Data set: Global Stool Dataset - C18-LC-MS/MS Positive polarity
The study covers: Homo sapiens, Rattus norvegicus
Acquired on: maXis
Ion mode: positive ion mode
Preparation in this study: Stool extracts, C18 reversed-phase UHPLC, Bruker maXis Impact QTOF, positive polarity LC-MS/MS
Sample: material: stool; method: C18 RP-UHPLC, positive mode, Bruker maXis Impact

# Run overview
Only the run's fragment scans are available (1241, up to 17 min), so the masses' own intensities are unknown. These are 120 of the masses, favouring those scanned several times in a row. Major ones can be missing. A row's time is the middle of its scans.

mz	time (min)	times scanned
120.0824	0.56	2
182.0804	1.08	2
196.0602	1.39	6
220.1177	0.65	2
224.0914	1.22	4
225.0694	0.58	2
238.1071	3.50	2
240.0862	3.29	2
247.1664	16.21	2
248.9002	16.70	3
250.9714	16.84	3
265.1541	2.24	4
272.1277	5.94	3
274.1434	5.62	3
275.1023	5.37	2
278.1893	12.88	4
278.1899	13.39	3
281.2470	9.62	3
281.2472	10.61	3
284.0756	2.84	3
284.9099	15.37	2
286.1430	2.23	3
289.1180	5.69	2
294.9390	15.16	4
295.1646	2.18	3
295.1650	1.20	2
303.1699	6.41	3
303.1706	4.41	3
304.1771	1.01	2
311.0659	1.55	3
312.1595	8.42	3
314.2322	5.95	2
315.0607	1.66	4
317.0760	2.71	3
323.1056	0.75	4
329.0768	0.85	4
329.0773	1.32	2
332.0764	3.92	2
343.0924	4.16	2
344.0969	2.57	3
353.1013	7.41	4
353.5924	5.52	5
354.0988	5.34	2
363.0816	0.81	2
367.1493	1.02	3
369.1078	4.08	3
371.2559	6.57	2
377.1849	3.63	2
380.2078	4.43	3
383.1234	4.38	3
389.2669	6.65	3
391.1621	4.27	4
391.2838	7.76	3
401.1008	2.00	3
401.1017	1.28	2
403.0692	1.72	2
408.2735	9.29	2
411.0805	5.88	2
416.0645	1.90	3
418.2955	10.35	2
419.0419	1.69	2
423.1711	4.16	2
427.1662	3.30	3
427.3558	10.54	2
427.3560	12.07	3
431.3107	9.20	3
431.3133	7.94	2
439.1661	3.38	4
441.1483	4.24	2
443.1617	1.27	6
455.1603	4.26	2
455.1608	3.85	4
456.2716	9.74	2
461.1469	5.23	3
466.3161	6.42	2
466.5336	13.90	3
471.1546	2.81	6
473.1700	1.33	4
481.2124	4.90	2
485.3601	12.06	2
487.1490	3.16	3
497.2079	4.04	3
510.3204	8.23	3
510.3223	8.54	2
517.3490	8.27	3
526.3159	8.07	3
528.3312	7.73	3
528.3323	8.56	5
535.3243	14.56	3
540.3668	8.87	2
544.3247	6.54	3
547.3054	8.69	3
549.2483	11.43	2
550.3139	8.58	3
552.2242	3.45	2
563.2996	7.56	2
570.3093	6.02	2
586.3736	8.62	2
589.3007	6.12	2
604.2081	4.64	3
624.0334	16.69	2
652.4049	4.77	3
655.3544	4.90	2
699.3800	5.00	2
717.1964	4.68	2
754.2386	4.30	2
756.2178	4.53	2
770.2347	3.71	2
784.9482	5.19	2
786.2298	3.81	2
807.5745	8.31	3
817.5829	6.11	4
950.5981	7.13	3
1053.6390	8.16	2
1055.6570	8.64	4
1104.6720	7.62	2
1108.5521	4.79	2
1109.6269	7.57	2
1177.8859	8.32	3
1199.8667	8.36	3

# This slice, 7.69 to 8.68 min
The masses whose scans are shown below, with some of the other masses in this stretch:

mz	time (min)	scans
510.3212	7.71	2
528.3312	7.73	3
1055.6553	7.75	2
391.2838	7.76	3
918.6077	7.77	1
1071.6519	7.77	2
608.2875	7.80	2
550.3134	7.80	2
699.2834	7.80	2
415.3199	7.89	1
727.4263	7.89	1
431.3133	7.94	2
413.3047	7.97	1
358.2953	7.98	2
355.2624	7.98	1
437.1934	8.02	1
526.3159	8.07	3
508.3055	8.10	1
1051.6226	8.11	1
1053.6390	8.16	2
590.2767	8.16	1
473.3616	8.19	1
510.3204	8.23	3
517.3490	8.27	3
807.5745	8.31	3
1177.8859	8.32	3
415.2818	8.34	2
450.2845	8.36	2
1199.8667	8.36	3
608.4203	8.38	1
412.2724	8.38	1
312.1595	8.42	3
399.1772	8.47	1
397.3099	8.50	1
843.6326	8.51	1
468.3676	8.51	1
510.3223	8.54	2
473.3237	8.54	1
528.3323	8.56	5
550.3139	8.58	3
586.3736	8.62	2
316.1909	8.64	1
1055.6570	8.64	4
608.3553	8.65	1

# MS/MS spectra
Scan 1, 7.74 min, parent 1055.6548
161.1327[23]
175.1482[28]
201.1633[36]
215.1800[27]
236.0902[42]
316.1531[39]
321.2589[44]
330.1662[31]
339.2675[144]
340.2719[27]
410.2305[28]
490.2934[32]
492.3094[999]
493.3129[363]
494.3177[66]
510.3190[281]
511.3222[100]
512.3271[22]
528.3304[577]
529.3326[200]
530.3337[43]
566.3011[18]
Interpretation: The ion is C62H91N2O12+.
Peak assignments:
  236.0902 C12H14NO4+
  339.2675 C24H35O+
  492.3094 C31H42NO4+
  510.3190 C31H44NO5+

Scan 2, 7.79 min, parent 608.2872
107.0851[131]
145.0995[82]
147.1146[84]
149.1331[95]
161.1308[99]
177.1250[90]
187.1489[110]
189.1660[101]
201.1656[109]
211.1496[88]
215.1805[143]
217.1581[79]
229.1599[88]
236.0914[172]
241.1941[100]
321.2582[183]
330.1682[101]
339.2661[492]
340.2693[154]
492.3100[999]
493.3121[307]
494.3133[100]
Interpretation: Fragments with one fitting formula: 107.0851 C8H11+.

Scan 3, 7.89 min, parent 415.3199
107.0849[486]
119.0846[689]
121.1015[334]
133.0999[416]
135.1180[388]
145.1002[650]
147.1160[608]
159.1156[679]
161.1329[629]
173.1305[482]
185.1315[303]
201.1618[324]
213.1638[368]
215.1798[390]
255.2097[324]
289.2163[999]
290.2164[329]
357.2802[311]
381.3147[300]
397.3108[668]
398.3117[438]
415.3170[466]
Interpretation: Level 3: related to the [M+H-2H2O]+ ion of Latimerol, CC(CCCC(CO)CO)C1CCC2C3C(O)CC4CC(O)CCC4(C)C3CC(O)C12C, with -H2 (-2.0157 Da). That gives C27H43O3+. The scaffold is a hypothesis.
Peak assignments:
  107.0849 C8H11+
  119.0846 C9H11+
  121.1015 C9H13+
  133.0999 C10H13+
  145.1002 C11H13+
  147.1160 C11H15+
  159.1156 C12H15+
  161.1329 C12H17+
  185.1315 C14H17+
  213.1638 C16H21+
  215.1798 C16H23+
  255.2097 C19H27+
  289.2163 C19H29O2+
  397.3108 C27H41O2+
  415.3170 C27H43O3+ (precursor)

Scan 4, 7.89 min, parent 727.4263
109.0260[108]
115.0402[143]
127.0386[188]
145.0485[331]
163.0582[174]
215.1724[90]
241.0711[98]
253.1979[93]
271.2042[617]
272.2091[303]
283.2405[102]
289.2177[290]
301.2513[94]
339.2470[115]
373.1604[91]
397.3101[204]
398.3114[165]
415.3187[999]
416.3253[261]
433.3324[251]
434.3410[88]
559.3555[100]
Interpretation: The ion is C38H63O13+.
Peak assignments:
  127.0386 C6H7O3+
  145.0485 C6H9O4+
  241.0711 C11H13O6+
  271.2042 C19H27O+
  283.2405 C21H31+
  301.2513 C21H33O+
  397.3101 C27H41O2+
  415.3187 C27H43O3+
  416.3253 C27H44O3+•
  433.3324 C27H45O4+

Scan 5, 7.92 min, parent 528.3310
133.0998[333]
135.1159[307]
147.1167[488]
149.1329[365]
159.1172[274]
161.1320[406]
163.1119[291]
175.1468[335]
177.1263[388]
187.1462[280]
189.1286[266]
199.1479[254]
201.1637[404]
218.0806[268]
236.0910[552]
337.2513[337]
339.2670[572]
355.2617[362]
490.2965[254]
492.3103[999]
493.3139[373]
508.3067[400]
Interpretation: Ion C31H46NO6+, likely [M+H]+ of C31H45NO6; structure open.
Peak assignments:
  135.1159 C10H15+
  147.1167 C11H15+
  149.1329 C11H17+
  159.1172 C12H15+
  161.1320 C12H17+
  163.1119 C11H15O+
  175.1468 C13H19+
  177.1263 C12H17O+
  199.1479 C15H19+
  201.1637 C15H21+
  218.0806 C12H12NO3+
  236.0910 C12H14NO4+
  337.2513 C24H33O+
  339.2670 C24H35O+
  355.2617 C24H35O2+
  492.3103 C31H42NO4+
Candidates for C31H45NO6 [M+H]+, with the chance of each:
  CC(CCC(=O)Nc1ccc(O)c(C(=O)O)c1)C1CCC2C3CCC4CC(O)CCC4(C)C3CC(O)C12C (in silico), p=18%
  CC(CCC(=O)Nc1ccc(O)c(C(=O)O)c1)C1CCC2C3C(O)CC4CC(O)CCC4(C)C3CCC12C, p=6%
  none of these, p=76%

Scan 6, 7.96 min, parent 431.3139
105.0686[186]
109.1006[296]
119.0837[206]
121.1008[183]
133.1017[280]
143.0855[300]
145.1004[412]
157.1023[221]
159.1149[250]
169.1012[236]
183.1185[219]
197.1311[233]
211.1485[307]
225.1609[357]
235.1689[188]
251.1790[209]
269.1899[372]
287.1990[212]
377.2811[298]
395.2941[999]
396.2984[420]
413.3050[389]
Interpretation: The ion is C27H43O4+.
Peak assignments:
  109.1006 C8H13+
  121.1008 C9H13+
  133.1017 C10H13+
  143.0855 C11H11+
  145.1004 C11H13+
  169.1012 C13H13+
  197.1311 C15H17+
  211.1485 C16H19+
  235.1689 C15H23O2+
  269.1899 C19H25O+
  287.1990 C19H27O2+
  377.2811 C27H37O+
  395.2941 C27H39O2+
  413.3050 C27H41O3+

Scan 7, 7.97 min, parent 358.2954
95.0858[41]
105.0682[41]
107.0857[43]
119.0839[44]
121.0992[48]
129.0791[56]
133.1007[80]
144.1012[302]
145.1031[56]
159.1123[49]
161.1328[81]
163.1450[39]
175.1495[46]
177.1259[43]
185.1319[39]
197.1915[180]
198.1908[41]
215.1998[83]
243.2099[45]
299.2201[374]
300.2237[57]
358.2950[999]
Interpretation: The ion is C20H40NO4+.
Peak assignments:
  95.0858 C7H11+
  107.0857 C8H11+
  133.1007 C10H13+
  144.1012 C7H14NO2+
  161.1328 C12H17+
  185.1319 C14H17+
  215.1998 C13H27O2+
  243.2099 C18H27+
  299.2201 C17H31O4+
  358.2950 C20H40NO4+ (precursor)

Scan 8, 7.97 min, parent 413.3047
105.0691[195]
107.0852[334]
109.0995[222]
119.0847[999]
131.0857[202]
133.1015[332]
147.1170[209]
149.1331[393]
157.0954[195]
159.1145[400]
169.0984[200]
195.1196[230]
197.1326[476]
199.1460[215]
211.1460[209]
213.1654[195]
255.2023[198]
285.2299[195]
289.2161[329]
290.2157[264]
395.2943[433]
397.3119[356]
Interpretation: The ion is C27H41O3+.

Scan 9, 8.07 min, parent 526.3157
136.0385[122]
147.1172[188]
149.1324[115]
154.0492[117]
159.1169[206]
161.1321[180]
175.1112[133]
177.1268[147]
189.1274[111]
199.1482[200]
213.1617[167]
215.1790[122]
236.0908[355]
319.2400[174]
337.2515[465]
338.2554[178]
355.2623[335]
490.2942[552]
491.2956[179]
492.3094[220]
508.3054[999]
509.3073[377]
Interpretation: Tentative composition C31H44NO6+.
Peak assignments:
  136.0385 C7H6NO2+
  147.1172 C11H15+
  149.1324 C11H17+
  154.0492 C7H8NO3+
  159.1169 C12H15+
  161.1321 C12H17+
  175.1112 C12H15O+
  177.1268 C12H17O+
  189.1274 C13H17O+
  199.1482 C15H19+
  215.1790 C16H23+
  236.0908 C12H14NO4+
  319.2400 C24H31+
  337.2515 C24H33O+
  355.2623 C24H35O2+
  490.2942 C31H40NO4+
  508.3054 C31H42NO5+

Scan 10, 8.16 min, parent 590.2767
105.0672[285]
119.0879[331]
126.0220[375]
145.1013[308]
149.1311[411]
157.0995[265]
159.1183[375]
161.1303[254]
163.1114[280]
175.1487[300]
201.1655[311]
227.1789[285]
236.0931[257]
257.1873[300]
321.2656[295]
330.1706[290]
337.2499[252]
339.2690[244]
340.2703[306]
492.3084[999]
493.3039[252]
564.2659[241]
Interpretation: Fragments with one fitting formula: 149.1311 C11H17+, 145.1013 C11H13+.

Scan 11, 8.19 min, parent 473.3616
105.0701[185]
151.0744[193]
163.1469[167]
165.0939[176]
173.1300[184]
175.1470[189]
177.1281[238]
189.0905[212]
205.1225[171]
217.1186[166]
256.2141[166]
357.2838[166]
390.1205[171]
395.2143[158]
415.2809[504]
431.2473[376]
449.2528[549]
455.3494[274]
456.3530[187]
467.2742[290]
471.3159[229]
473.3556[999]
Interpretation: Mass differences fit H2O to 455.3494. Fragments with one fitting formula: 163.1469 C12H19+, 105.0701 C8H9+.

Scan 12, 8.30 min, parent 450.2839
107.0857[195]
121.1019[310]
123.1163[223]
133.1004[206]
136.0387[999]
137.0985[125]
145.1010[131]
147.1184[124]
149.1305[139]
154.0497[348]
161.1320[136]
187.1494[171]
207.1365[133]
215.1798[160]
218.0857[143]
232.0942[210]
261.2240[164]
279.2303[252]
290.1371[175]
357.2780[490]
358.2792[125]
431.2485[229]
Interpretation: Tentative composition C25H40NO6+.
Peak assignments:
  107.0857 C8H11+
  121.1019 C9H13+
  123.1163 C9H15+
  133.1004 C10H13+
  136.0387 C7H6NO2+
  145.1010 C11H13+
  154.0497 C7H8NO3+
  161.1320 C12H17+
  207.1365 C13H19O2+
  215.1798 C16H23+
  279.2303 C18H31O2+
  290.1371 C16H20NO4+
  357.2780 C24H37O2+

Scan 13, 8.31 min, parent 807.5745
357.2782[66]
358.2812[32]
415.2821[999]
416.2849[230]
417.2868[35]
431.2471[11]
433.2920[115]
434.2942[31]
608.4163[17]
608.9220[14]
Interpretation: The ion is C48H80NaO8+. Class: Steroids and steroid derivatives.
Peak assignments:
  357.2782 C24H37O2+

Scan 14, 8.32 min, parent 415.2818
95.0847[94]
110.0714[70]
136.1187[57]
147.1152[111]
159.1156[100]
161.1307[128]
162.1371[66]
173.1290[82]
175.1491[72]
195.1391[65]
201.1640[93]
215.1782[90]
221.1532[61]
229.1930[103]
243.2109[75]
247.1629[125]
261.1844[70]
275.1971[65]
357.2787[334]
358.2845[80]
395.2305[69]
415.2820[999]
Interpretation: The ion is C24H40NaO4+.
Peak assignments:
  95.0847 C7H11+
  159.1156 C12H15+
  201.1640 C15H21+
  215.1782 C16H23+
  221.1532 C14H21O2+
  243.2109 C18H27+
  261.1844 C17H25O2+
  275.1971 C16H28NaO2+
  357.2787 C24H37O2+
  415.2820 C24H40NaO4+ (precursor)

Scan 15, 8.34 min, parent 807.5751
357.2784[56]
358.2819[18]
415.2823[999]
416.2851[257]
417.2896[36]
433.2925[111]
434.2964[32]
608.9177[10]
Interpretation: The ion is C48H80NaO8+. Class: Steroids and steroid derivatives.
Peak assignments:
  357.2784 C24H37O2+

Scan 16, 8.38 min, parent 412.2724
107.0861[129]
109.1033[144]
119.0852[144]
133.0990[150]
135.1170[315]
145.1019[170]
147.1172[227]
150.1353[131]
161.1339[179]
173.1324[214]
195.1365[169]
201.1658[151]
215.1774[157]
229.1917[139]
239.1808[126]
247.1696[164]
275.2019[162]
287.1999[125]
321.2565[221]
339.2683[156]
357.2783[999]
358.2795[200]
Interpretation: Fragments with one fitting formula: 173.1324 C13H17+, 147.1172 C11H15+, 135.1170 C10H15+, 119.0852 C9H11+, 107.0861 C8H11+.

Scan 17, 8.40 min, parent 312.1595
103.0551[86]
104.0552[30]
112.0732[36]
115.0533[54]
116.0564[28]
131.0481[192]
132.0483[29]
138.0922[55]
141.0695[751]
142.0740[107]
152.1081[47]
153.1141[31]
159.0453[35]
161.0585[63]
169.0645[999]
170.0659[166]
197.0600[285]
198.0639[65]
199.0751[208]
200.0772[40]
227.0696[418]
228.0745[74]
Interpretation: The ion is C19H22NO3+.
Peak assignments:
  115.0533 C9H7+
  131.0481 C9H7O+
  141.0695 C11H9+
  161.0585 C10H9O2+
  169.0645 C12H9O+
  197.0600 C13H9O2+
  199.0751 C13H11O2+
  227.0696 C14H11O3+

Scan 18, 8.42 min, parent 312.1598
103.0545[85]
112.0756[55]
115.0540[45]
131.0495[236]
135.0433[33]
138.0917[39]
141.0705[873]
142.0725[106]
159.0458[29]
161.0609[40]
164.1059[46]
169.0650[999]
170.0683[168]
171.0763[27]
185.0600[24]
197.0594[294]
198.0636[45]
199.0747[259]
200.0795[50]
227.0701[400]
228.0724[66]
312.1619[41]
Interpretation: The ion is C19H22NO3+.
Peak assignments:
  103.0545 C8H7+
  112.0756 C6H10NO+
  115.0540 C9H7+
  131.0495 C9H7O+
  164.1059 C10H14NO+
  169.0650 C12H9O+
  197.0594 C13H9O2+
  199.0747 C13H11O2+
  227.0701 C14H11O3+
  312.1619 C19H22NO3+ (precursor)

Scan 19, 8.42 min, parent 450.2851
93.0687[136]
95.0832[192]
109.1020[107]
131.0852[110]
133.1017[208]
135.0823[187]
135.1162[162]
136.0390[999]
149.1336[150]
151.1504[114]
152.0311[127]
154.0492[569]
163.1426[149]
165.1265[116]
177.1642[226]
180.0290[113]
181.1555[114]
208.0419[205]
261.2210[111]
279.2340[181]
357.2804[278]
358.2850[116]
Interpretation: The ion is C25H40NO6+.
Peak assignments:
  93.0687 C7H9+
  131.0852 C10H11+
  133.1017 C10H13+
  135.1162 C10H15+
  154.0492 C7H8NO3+
  165.1265 C11H17O+
  177.1642 C13H21+
  180.0290 C8H6NO4+
  261.2210 C18H29O+

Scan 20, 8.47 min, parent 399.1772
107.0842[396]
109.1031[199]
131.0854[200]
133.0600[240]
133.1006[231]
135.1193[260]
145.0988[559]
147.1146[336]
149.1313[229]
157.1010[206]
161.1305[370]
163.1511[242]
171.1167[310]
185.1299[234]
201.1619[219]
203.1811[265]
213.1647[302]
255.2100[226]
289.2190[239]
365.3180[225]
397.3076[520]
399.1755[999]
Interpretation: Tentative composition C21H28NaO6+. This scan alone may not settle the call.

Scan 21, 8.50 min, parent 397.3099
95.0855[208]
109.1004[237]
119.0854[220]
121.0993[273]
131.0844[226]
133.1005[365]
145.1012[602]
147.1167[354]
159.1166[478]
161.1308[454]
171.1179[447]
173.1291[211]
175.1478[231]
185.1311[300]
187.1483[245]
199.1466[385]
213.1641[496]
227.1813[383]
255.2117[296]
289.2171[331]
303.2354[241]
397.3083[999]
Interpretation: The ion is C27H41O2+.
Peak assignments:
  95.0855 C7H11+
  109.1004 C8H13+
  119.0854 C9H11+
  131.0844 C10H11+
  133.1005 C10H13+
  145.1012 C11H13+
  147.1167 C11H15+
  159.1166 C12H15+
  175.1478 C13H19+
  185.1311 C14H17+
  187.1483 C14H19+
  199.1466 C15H19+
  213.1641 C16H21+
  289.2171 C19H29O2+
  397.3083 C27H41O2+ (precursor)

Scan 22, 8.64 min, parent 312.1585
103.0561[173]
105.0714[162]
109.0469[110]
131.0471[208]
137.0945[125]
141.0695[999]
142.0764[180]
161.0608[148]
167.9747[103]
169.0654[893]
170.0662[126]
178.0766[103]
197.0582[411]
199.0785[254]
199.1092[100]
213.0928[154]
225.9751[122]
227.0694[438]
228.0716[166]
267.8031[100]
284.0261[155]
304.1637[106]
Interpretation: The ion is C19H22NO3+.
Peak assignments:
  141.0695 C11H9+
  142.0764 C11H10+•
  169.0654 C12H9O+
  178.0766 C14H10+•
  197.0582 C13H9O2+
  227.0694 C14H11O3+

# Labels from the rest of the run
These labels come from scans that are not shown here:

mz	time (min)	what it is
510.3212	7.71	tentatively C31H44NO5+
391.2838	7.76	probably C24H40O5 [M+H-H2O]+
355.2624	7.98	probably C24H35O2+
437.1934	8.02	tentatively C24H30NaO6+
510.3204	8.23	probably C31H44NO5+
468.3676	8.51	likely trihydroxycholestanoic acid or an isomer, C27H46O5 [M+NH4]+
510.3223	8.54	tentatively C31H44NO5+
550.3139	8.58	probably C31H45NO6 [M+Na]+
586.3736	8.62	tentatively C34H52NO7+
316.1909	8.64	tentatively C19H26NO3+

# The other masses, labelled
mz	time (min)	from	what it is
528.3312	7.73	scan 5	probably C31H45NO6 [M+H]+
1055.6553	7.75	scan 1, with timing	probably [2M+H]+ of the molecule that gives 528.3312 (C31H45NO6)
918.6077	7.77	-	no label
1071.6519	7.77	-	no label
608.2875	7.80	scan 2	no label
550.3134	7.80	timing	probably [M+Na]+ of the molecule that gives 528.3312 (C31H45NO6)
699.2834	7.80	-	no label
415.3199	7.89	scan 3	C27H43O3+
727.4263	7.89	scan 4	C38H63O13+
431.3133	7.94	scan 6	C27H43O4+
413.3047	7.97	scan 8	probably C27H41O3+
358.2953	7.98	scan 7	C20H40NO4+
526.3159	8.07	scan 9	tentatively C31H44NO6+
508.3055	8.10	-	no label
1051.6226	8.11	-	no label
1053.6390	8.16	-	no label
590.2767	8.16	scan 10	no label
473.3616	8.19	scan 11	no label
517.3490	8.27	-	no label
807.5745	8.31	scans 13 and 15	C48H80NaO8+
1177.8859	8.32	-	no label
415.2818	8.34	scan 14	C24H40NaO4+
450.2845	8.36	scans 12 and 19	tentatively C25H40NO6+
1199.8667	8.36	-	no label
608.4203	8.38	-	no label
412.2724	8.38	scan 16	no label
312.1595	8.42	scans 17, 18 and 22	C19H22NO3+
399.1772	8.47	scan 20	tentatively C21H28NaO6+
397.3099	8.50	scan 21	C27H41O2+
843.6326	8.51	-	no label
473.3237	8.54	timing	probably [M+Na]+ of the molecule that gives 468.3676 (likely trihydroxycholestanoic acid or an isomer)
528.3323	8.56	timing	probably [M+H]+ of the molecule that gives 550.3139 (C31H45NO6)
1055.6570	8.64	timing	probably [2M+H]+ of the molecule that gives 550.3139 (C31H45NO6)
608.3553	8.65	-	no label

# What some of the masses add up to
- At 7.73 min, 3 masses probably come from one molecule, C31H45NO6: 528.3312 [M+H]+, 550.3134 [M+Na]+ and 1055.6553 [2M+H]+.
- At 8.51 min, 2 masses probably come from one molecule, likely trihydroxycholestanoic acid or an isomer (C27H46O5): 468.3676 [M+NH4]+ and 473.3237 [M+Na]+.
- At 8.58 min, 3 masses probably come from one molecule, C31H45NO6: 550.3139 [M+Na]+, 528.3323 [M+H]+ and 1055.6570 [2M+H]+.